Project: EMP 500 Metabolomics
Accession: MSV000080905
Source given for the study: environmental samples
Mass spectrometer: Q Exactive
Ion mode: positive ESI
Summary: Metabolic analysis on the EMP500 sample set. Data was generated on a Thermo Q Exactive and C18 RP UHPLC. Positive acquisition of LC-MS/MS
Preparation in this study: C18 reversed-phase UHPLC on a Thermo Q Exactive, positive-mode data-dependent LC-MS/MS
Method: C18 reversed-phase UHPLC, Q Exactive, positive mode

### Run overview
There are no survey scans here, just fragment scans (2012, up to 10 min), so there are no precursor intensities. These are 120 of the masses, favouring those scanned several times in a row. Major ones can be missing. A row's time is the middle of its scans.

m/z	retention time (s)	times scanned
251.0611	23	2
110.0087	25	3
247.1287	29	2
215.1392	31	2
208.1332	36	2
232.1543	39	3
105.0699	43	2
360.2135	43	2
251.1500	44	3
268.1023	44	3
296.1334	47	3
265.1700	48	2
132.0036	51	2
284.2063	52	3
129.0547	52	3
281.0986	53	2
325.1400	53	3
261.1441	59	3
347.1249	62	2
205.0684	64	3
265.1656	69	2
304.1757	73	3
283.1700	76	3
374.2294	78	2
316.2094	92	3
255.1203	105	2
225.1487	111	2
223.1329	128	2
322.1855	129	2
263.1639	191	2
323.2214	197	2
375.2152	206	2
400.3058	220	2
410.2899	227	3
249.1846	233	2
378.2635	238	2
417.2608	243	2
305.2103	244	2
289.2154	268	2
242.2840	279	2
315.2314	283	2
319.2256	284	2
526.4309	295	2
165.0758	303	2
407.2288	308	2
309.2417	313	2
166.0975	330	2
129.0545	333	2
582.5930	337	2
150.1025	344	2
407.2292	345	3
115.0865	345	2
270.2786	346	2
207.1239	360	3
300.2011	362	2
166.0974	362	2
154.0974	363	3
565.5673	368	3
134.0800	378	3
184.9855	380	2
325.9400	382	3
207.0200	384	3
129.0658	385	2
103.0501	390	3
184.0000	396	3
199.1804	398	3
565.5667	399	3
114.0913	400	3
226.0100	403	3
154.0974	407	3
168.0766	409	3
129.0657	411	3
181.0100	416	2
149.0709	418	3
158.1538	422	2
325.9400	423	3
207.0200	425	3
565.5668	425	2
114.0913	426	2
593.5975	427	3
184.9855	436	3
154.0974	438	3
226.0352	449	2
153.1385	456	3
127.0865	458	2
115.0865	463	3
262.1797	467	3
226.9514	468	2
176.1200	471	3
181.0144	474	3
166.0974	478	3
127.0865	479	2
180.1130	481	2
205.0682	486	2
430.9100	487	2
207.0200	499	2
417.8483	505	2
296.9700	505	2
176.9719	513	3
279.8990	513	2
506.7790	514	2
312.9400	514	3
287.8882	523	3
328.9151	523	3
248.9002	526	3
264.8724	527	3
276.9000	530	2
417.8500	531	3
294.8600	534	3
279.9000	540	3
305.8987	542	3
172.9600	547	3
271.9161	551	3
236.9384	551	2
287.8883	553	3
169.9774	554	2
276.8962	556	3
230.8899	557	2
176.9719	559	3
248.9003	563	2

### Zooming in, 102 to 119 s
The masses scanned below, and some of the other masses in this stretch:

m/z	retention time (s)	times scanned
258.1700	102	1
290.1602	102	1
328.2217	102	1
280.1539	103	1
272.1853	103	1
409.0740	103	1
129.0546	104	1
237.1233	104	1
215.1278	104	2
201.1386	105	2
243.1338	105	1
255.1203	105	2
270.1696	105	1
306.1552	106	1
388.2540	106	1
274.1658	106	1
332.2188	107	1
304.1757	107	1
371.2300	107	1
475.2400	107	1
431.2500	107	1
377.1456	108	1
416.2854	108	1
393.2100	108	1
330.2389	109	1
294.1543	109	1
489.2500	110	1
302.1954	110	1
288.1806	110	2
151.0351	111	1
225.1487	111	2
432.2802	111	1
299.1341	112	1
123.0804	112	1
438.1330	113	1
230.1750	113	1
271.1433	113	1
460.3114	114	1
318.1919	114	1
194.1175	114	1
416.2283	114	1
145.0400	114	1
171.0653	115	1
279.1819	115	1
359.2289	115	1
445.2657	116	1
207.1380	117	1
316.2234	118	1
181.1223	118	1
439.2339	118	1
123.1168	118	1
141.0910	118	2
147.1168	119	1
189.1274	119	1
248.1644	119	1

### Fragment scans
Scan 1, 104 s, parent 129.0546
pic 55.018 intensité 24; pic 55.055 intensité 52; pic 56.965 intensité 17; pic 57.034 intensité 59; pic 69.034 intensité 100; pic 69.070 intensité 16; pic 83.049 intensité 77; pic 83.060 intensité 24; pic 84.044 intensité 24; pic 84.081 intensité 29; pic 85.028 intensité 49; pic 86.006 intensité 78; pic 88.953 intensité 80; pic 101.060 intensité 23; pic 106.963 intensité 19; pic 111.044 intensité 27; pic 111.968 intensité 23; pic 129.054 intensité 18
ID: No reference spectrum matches. No confident formula. Mass differences fit H2O to 111.044, CH2O2 to 83.049, C2H4O2 to 69.034, C2H2O3 to 55.055. Small ions: 85.028 C4H5O2+, 84.044 C4H6NO+, 83.060 C4H7N2+, 69.070 C5H9+, 69.034 C4H5O+, 57.034 C3H5O+, 55.055 C4H7+, 55.018 C3H3O+.

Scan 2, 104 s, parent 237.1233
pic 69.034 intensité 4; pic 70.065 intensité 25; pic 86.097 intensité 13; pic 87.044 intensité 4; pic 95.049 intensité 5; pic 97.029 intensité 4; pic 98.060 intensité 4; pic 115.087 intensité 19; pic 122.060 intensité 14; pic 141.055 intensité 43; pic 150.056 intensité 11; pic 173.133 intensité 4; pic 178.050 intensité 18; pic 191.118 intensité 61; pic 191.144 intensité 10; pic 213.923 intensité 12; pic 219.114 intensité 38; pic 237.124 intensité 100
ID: The ion is C12H17N2O3+.
Peaks:
  69.034: C4H5O+ loss of C8H12N2O2
  70.065: C4H8N+ loss of C8H9NO3
  86.097: C5H12N+ loss of C7H5NO3
  87.044: C4H7O2+ loss of C8H10N2O
  95.049: C6H7O+ loss of C6H10N2O2
  97.029: C5H5O2+ loss of C7H12N2O
  98.060: C5H8NO+ loss of C7H9NO2
  115.087: C5H11N2O+ loss of C7H6O2
  122.060: C7H8NO+ loss of C5H9NO2
  141.055: C7H9O3+ loss of C5H8N2
  150.056: C8H8NO2+ loss of C4H9NO
  178.050: C9H8NO3+ loss of C3H9N
  191.118: C11H15N2O+ loss of CH2O2
  219.114: C12H15N2O2+ loss of H2O
  237.124: precursor

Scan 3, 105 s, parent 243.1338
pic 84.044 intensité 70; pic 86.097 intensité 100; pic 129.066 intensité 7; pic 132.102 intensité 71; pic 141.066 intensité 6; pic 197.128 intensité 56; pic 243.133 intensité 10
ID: Level 3: related to the [M+H]+ ion of Pyroglutamylvaline, CC(C)C(NC(=O)C1CCC(=O)N1)C(=O)O, with +CH2 (+14.0157 Da). Ion C11H19N2O4+, neutral C11H18N2O4. Likely change: one more CH2 (methylated form or homolog). The formula is firmer than the structure.
Peaks:
  84.044: C4H6NO+ loss of C7H13NO3
  86.097: C5H12N+ loss of C6H7NO4
  129.066: C5H9N2O2+ loss of C6H10O2
  132.102: C6H14NO2+ loss of C5H5NO2
  197.128: C10H17N2O2+ loss of CH2O2
  243.133: precursor

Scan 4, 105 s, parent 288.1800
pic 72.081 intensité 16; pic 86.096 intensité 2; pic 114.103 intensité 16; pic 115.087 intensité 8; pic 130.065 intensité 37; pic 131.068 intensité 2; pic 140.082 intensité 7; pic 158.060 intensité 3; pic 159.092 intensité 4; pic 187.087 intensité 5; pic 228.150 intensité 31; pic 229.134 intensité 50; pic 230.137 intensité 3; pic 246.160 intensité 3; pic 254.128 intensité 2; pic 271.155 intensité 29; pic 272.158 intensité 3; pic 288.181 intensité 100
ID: Ion C15H22N5O+, likely [M+H]+ of C15H21N5O; structure open. Likely class: Indoles and derivatives.
Peaks:
  72.081: C4H10N+
  86.096: C5H12N+
  114.103: C5H12N3+ loss of C10H10N2O
  115.087: C5H11N2O+ loss of C10H11N3
  130.065: C9H8N+ loss of C6H14N4O
  140.082: C6H10N3O+ loss of C9H12N2
  158.060: C10H8NO+ loss of C5H14N4
  159.092: C10H11N2+ loss of C5H11N3O
  187.087: C11H11N2O+ loss of C4H11N3
  228.150: C14H18N3+ loss of CH4N2O
  229.134: C14H17N2O+ loss of CH5N3
  246.160: C14H20N3O+ loss of CH2N2
  271.155: C15H19N4O+ loss of NH3
  288.181: precursor
Possible structures for C15H21N5O [M+H]+ (probability):
  48% NC(N)=NCCCCNC(=O)Cc1c[nH]c2ccccc12
  52% not listed

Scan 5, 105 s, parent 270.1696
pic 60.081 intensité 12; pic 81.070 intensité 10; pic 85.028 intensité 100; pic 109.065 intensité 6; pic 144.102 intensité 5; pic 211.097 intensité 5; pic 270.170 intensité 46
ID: Level 3: CAR 7:2 | C14H23NO4 | [M+H]+.
Peaks:
  60.081: C3H10N+
  81.070: C6H9+ loss of C8H15NO4
  85.028: C4H5O2+ loss of C10H19NO2
  109.065: C7H9O+ loss of C7H15NO3
  144.102: C7H14NO2+ loss of C7H10O2
  211.097: C11H15O4+ loss of C3H9N
  270.170: precursor

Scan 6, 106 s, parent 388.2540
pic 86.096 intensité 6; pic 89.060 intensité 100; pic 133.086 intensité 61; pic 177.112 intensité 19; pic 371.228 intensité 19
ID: Best structure, with high confidence: Octaethylene glycol, OCCOCCOCCOCCOCCOCCOCCOCCO (C16H34O9, [M+NH4]+). Likely class: Organooxygen compounds.
Peaks:
  89.060: C4H9O2+ from *CCOCCO
  133.086: C6H13O3+ from *CCOCCOCCO
  177.112: C8H17O4+ from *CCOCCOCCOCCO
  371.228: C16H35O9+ loss of NH3
Possible structures for C16H34O9 [M+NH4]+ (probability):
  90% Octaethylene glycol, OCCOCCOCCOCCOCCOCCOCCOCCO
  10% not listed

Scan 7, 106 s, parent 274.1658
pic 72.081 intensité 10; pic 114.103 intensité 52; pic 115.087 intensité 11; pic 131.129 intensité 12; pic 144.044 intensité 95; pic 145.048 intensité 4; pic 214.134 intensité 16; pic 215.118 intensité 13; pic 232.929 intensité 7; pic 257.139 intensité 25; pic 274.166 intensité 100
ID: Ion C14H20N5O+, likely [M+H]+ of C14H19N5O; structure open. Likely class: Indoles and derivatives.
Peaks:
  72.081: C4H10N+
  114.103: C5H12N3+ loss of C9H8N2O
  115.087: C5H11N2O+ loss of C9H9N3
  131.129: C5H15N4+ loss of C9H5NO
  144.044: C9H6NO+ loss of C5H14N4
  214.134: C13H16N3+ loss of CH4N2O
  215.118: C13H15N2O+ loss of CH5N3
  257.139: C14H17N4O+ loss of NH3
  274.166: precursor
Possible structures for C14H19N5O [M+H]+ (probability):
  45% NC(N)=NCCCCNC(=O)c1c[nH]c2ccccc12
  55% not listed

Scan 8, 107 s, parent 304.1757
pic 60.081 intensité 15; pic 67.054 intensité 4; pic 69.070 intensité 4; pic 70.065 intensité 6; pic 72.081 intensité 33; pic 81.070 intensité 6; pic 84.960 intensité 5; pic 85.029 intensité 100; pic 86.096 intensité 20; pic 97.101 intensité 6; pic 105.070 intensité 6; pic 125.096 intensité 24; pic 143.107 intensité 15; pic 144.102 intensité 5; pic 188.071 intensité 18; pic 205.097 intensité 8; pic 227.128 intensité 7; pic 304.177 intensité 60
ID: Level 3: CAR 7:1;O2 | C14H25NO6 | [M+H]+. The places of the oxygens and of any double bond are not determined.
Peaks:
  60.081: C3H10N+
  67.054: C5H7+
  69.070: C5H9+
  70.065: C4H8N+
  72.081: C4H10N+
  81.070: C6H9+
  85.029: C4H5O2+
  86.096: C5H12N+
  97.101: C7H13+
  105.070: C8H9+
  125.096: C8H13O+ loss of C6H13NO5
  143.107: C8H15O2+ loss of C6H11NO4
  144.102: C7H14NO2+ loss of C7H12O4
  188.071: C11H10NO2+
  227.128: C12H19O4+ loss of C2H7NO2
  304.177: precursor

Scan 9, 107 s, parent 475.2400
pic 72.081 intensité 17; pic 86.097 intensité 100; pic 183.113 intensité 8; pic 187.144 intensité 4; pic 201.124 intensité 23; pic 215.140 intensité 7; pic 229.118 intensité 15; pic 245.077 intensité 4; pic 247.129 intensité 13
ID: The ion is C20H35N4O9+. Likely class: Polypeptides.
Peaks:
  72.081: C4H10N+
  86.097: C5H12N+
  183.113: C9H15N2O2+
  187.144: C9H19N2O2+
  201.124: C9H17N2O3+
  215.140: C10H19N2O3+
  229.118: C10H17N2O4+
  245.077: C9H13N2O6+
  247.129: C10H19N2O5+

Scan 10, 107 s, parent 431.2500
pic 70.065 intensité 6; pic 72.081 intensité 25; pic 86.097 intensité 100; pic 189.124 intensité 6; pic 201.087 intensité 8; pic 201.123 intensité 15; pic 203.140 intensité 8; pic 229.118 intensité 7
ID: Tentatively CCC(C)C(N)C(=O)NC(C)C(=O)NC(C(=O)NC(CCC(=O)O)C(=O)O)C(C)C or a related isomer (C19H34N4O7, [M+H]+).
Peaks:
  70.065: C4H8N+
  72.081: C4H10N+
  86.097: C5H12N+
  189.124: C8H17N2O3+
  201.087: C8H13N2O4+
  201.123: C9H17N2O3+
  203.140: C9H19N2O3+
  229.118: C10H17N2O4+

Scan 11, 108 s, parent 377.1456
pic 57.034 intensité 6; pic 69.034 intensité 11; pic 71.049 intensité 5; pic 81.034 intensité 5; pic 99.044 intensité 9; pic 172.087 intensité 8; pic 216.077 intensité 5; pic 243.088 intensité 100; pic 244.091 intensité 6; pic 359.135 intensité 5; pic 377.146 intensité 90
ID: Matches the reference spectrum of Riboflavin. Formula C17H20N4O6, ion [M+H]+, structure Cc1cc2nc3c(=O)[nH]c(=O)nc-3n(CC(O)C(O)C(O)CO)c2cc1C. Belongs to Pteridines and derivatives.
Peaks:
  57.034: C3H5O+
  69.034: C4H5O+
  71.049: C4H7O+
  81.034: C5H5O+
  99.044: C5H7O2+
  172.087: C10H10N3+
  216.077: C11H10N3O2+ loss of C6H11NO4
  359.135: C17H19N4O5+ loss of H2O
  377.146: precursor

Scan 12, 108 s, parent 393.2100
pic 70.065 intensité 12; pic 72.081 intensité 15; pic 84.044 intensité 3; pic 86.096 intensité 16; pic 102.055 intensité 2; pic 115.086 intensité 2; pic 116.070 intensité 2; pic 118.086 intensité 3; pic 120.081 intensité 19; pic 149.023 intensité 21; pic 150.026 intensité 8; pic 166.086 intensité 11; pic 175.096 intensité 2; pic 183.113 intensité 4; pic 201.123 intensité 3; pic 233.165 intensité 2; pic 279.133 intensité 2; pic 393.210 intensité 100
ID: Appears at about the same time as scan 6, and the two masses fit one molecule, C16H34O9, as [M+NH4]+ there and [M+Na]+ here. From this scan alone: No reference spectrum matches. No confident formula. Small ions: 120.081 C8H10N+, 118.086 C5H12NO2+, 116.070 C5H10NO2+, 115.086 C5H11N2O+, 102.055 C4H8NO2+, 86.096 C5H12N+, 84.044 C4H6NO+, 72.081 C4H10N+, 70.065 C4H8N+.

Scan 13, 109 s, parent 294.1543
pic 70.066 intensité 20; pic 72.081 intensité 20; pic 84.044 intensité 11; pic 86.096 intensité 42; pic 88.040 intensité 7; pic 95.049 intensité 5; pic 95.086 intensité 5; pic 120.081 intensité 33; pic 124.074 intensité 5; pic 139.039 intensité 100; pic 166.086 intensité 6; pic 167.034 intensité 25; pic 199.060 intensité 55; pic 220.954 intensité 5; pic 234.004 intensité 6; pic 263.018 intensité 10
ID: Tentative composition C12H24NO7+. This spectrum alone may not be enough to confirm it.
Peaks:
  70.066: C4H8N+
  72.081: C4H10N+
  84.044: C4H6NO+
  86.096: C5H12N+
  88.040: C3H6NO2+
  95.049: C6H7O+
  95.086: C7H11+ loss of C5H13NO7
  120.081: C8H10N+
  139.039: C7H7O3+
  166.086: C9H12NO2+
  199.060: C9H11O5+

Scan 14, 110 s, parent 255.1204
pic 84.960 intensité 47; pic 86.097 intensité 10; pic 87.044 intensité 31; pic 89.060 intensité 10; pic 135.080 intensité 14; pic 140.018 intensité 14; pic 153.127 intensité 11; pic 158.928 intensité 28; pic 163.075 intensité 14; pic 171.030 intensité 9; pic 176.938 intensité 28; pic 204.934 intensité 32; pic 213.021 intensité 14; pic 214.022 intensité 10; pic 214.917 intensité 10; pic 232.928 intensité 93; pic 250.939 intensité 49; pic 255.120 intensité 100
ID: Likely inorganic or metal-containing ion.

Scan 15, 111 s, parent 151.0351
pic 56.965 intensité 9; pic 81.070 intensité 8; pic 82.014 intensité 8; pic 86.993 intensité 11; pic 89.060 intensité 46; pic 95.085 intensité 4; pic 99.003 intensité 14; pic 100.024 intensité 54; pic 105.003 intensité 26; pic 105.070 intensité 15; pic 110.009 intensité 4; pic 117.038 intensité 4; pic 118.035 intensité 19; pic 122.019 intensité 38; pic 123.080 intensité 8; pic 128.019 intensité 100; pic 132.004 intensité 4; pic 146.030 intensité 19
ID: Likely magnesium adduct ion: MgC5H7N2O2+.

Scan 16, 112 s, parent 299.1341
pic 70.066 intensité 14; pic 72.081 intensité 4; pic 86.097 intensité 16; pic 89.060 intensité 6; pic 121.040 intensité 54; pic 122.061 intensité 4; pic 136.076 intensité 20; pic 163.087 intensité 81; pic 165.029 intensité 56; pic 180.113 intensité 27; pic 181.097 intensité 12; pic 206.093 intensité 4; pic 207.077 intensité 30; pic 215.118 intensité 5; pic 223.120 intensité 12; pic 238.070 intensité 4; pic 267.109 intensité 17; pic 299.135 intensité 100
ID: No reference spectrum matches. Tentative formulas, best first: C12H19N4O5+, score 0.28. Mass differences fit CH4O to 267.109. Small ions: 136.076 C8H10NO+, 89.060 C4H9O2+, 86.097 C5H12N+, 72.081 C4H10N+, 70.066 C4H8N+.

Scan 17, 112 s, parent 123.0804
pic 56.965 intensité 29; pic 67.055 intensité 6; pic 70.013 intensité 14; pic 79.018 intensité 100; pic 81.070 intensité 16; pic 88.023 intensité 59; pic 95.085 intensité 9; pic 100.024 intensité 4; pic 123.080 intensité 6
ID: Ion C8H11O+, likely [M+H]+ of C8H10O; structure open.
Peaks:
  67.055: C5H7+ loss of C3H4O
  79.018: C5H3O+ loss of C3H8
  81.070: C6H9+ loss of C2H2O
  95.085: C7H11+ loss of CO
  123.080: precursor

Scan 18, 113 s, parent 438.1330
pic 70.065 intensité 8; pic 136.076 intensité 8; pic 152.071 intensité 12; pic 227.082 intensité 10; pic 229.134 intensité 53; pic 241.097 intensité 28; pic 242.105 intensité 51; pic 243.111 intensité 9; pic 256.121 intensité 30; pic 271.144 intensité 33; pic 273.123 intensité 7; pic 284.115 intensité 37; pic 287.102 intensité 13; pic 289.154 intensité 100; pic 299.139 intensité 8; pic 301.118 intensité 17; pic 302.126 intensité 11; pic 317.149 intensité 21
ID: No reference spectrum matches. Tentative formulas, best first: C19H24N3O7S+, score 0.44. Small ions: 70.065 C4H8N+.

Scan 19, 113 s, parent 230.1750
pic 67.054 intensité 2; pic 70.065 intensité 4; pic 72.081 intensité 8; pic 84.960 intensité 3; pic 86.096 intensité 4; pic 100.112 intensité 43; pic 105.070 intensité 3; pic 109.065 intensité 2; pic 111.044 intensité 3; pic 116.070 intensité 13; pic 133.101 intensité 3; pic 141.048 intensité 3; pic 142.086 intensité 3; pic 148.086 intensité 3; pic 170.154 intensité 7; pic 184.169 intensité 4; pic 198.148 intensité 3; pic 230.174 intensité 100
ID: Ion C12H24NO3+, likely [M+H]+ of C12H23NO3; structure open.
Peaks:
  67.054: C5H7+ loss of C7H17NO3
  70.065: C4H8N+ loss of C8H16O3
  72.081: C4H10N+ loss of C8H14O3
  86.096: C5H12N+ loss of C7H12O3
  100.112: C6H14N+ loss of C6H10O3
  105.070: C8H9+
  109.065: C7H9O+
  111.044: C6H7O2+
  116.070: C5H10NO2+ loss of C7H14O
  133.101: C10H13+
  142.086: C7H12NO2+ loss of C5H12O
  170.154: C10H20NO+ loss of C2H4O2
  184.169: C11H22NO+ loss of CH2O2
  198.148: C11H20NO2+ loss of CH4O
  230.174: precursor

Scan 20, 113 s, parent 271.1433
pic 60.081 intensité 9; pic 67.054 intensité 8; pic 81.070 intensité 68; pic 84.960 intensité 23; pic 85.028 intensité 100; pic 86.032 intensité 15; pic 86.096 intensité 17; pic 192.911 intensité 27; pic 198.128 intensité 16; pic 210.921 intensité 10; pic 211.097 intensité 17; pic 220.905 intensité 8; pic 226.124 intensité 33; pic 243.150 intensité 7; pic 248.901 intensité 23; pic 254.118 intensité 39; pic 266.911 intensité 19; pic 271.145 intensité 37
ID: Tentative composition C16H19N2O2+.
Peaks:
  60.081: C3H10N+
  67.054: C5H7+
  81.070: C6H9+ loss of C10H10N2O2
  85.028: C4H5O2+ loss of C12H14N2
  86.096: C5H12N+ loss of C11H7NO2
  198.128: C14H16N+ loss of C2H3NO2
  226.124: C15H16NO+ loss of CH3NO
  243.150: C15H19N2O+ loss of CO
  254.118: C16H16NO2+ loss of NH3
  271.145: precursor

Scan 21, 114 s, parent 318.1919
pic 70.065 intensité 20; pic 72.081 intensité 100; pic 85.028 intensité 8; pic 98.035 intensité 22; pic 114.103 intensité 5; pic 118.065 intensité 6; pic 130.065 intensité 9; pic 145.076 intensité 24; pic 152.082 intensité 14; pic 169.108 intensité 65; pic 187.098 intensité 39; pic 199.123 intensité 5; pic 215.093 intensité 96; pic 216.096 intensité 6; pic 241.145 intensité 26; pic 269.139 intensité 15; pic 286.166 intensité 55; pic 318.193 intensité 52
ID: Tentative composition C15H28NO6+. This scan alone may not settle the call.

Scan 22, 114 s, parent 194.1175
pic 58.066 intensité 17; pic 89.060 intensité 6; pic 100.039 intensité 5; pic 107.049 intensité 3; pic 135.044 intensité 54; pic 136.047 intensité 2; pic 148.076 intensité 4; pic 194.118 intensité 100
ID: Ion C11H16NO2+, likely [M]+ of C11H16NO2; structure open.
Peaks:
  58.066: C3H8N+ loss of C8H8O2
  100.039: C4H6NO2+ loss of C7H10
  107.049: C7H7O+ loss of C4H9NO
  135.044: C8H7O2+ loss of C3H9N
  148.076: C9H10NO+ loss of C2H6O
  194.118: precursor
Possible structures for C11H16NO2 [M]+ (probability):
  57% (4-carboxyphenyl)methyl-trimethylazanium, C[N+](C)(C)Cc1ccc(C(=O)O)cc1
  6% (3-carboxyphenyl)methyl-trimethylazanium, C[N+](C)(C)Cc1cccc(C(=O)O)c1
  37% not listed

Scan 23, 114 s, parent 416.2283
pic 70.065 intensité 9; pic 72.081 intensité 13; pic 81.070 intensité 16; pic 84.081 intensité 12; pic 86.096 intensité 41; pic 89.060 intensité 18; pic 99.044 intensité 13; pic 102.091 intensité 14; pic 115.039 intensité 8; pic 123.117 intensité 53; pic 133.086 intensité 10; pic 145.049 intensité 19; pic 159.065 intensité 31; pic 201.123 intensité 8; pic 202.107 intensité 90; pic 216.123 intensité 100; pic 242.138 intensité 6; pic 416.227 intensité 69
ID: Ion C20H34NO8+, likely [M+H]+ of C20H33NO8; structure open. This scan alone may not settle the call.
Peaks:
  70.065: C4H8N+
  72.081: C4H10N+
  81.070: C6H9+
  84.081: C5H10N+
  86.096: C5H12N+
  89.060: C4H9O2+
  99.044: C5H7O2+
  102.091: C5H12NO+
  115.039: C5H7O3+
  123.117: C9H15+
  133.086: C6H13O3+
  145.049: C6H9O4+
  159.065: C7H11O4+
  202.107: C9H16NO4+
  216.123: C10H18NO4+
  242.138: C12H20NO4+ loss of C8H14O4
  416.227: precursor

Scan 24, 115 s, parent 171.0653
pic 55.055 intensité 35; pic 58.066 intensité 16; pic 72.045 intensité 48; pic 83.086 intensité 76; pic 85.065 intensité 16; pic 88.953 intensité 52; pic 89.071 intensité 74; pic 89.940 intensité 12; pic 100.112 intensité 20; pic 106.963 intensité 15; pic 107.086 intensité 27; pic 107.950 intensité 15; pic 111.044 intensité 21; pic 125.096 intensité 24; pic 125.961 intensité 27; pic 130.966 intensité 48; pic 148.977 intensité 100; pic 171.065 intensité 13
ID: Tentative composition C8H11O4+. Much of the strong signal is not assigned to this ion.

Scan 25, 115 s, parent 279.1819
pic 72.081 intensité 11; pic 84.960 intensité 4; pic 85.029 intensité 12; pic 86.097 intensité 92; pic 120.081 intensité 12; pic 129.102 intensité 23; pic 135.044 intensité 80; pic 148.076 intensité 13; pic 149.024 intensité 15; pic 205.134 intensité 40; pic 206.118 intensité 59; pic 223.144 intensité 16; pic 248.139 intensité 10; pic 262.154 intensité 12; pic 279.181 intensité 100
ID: C14H23N4O2+ fits the precursor's mass; [M+H]+ of C14H22N4O2. Structure not assigned.
Peaks:
  72.081: C4H10N+
  85.029: C4H5O2+ loss of C10H18N4
  86.097: C5H12N+ loss of C9H11N3O2
  120.081: C8H10N+ loss of C6H13N3O2
  129.102: C6H13N2O+ loss of C8H10N2O
  135.044: C8H7O2+ loss of C6H16N4
  148.076: C9H10NO+ loss of C5H13N3O
  205.134: C12H17N2O+ loss of C2H6N2O
  206.118: C12H16NO2+ loss of C2H7N3
  223.144: C12H19N2O2+ loss of C2H4N2
  248.139: C13H18N3O2+ loss of CH5N
  262.154: C14H20N3O2+ loss of NH3
  279.181: precursor

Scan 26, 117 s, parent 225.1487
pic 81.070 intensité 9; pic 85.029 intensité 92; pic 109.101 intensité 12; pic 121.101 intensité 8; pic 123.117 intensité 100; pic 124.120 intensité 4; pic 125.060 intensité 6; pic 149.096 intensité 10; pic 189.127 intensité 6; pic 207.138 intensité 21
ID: The ion is C13H21O3+.
Peaks:
  81.070: C6H9+ loss of C7H12O3
  85.029: C4H5O2+ loss of C9H16O
  109.101: C8H13+ loss of C5H8O3
  121.101: C9H13+ loss of C4H8O3
  123.117: C9H15+ loss of C4H6O3
  125.060: C7H9O2+ loss of C6H12O
  149.096: C10H13O+ loss of C3H8O2
  189.127: C13H17O+ loss of 2 H2O
  207.138: C13H19O2+ loss of H2O

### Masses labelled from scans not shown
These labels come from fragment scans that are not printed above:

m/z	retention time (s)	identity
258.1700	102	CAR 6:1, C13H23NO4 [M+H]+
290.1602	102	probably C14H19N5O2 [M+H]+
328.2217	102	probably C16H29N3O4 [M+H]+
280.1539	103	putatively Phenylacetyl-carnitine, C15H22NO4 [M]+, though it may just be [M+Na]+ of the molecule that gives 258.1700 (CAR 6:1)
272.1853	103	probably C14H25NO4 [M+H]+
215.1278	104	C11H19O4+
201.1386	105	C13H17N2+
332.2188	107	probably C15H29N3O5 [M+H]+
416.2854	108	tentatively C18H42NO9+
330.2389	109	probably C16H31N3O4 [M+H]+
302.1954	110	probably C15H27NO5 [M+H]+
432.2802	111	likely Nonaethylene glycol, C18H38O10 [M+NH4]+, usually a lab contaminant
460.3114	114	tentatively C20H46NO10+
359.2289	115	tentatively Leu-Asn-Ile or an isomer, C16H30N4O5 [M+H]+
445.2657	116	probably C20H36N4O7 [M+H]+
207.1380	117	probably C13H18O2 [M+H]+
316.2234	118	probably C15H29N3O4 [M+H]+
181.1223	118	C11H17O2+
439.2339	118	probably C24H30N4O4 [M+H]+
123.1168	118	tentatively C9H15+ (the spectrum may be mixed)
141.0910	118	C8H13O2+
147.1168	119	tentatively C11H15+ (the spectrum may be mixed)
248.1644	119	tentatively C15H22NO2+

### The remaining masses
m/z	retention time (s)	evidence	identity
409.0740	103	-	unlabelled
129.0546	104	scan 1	unlabelled
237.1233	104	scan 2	C12H17N2O3+
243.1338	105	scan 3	probably C11H18N2O4 [M+H]+
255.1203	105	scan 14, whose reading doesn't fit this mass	unlabelled
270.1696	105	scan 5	CAR 7:2, C14H23NO4 [M+H]+
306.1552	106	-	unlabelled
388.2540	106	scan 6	Octaethylene glycol, C16H34O9 [M+NH4]+, usually a lab contaminant
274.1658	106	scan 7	probably C14H19N5O [M+H]+
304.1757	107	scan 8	CAR 7:1;O2, C14H25NO6 [M+H]+
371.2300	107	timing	probably [M+H]+ of the molecule that gives 388.2540 (Octaethylene glycol), usually a lab contaminant
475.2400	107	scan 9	C20H35N4O9+
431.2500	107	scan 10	tentatively CCC(C)C(N)C(=O)NC(C)C(=O)NC(C(=O)NC(CCC(=O)O)C(=O)O)C(C)C or an isomer, C19H34N4O7 [M+H]+
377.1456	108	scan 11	putatively Riboflavin, C17H20N4O6 [M+H]+
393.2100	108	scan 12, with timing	probably [M+Na]+ of the molecule that gives 388.2540 (Octaethylene glycol), usually a lab contaminant
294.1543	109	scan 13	tentatively C12H24NO7+
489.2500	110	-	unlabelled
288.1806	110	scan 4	probably C15H21N5O [M+H]+
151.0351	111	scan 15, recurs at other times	probably a magnesium adduct ion (perhaps background, or a peak's tail)
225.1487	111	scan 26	C13H21O3+
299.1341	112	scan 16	unlabelled
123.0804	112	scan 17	probably C8H10O [M+H]+
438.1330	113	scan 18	unlabelled
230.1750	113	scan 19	probably C12H23NO3 [M+H]+
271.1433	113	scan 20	tentatively C16H19N2O2+
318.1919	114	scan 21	tentatively C15H28NO6+
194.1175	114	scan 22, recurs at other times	probably C11H16NO2 [M]+ (perhaps background, or a peak's tail)
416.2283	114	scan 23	probably C20H33NO8 [M+H]+
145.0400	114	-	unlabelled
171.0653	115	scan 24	tentatively C8H11O4+ (the spectrum may be mixed)
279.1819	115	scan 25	probably C14H22N4O2 [M+H]+
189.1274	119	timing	probably [M+H-H2O]+ of the molecule that gives 207.1380 (C13H18O2)

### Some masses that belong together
- At 106 s, 3 masses probably come from one molecule, Octaethylene glycol (C16H34O9), usually a lab contaminant: 388.2540 [M+NH4]+, 371.2300 [M+H]+ and 393.2100 [M+Na]+.
- At 117 s, 2 masses probably come from one molecule, C13H18O2: 207.1380 [M+H]+ and 189.1274 [M+H-H2O]+.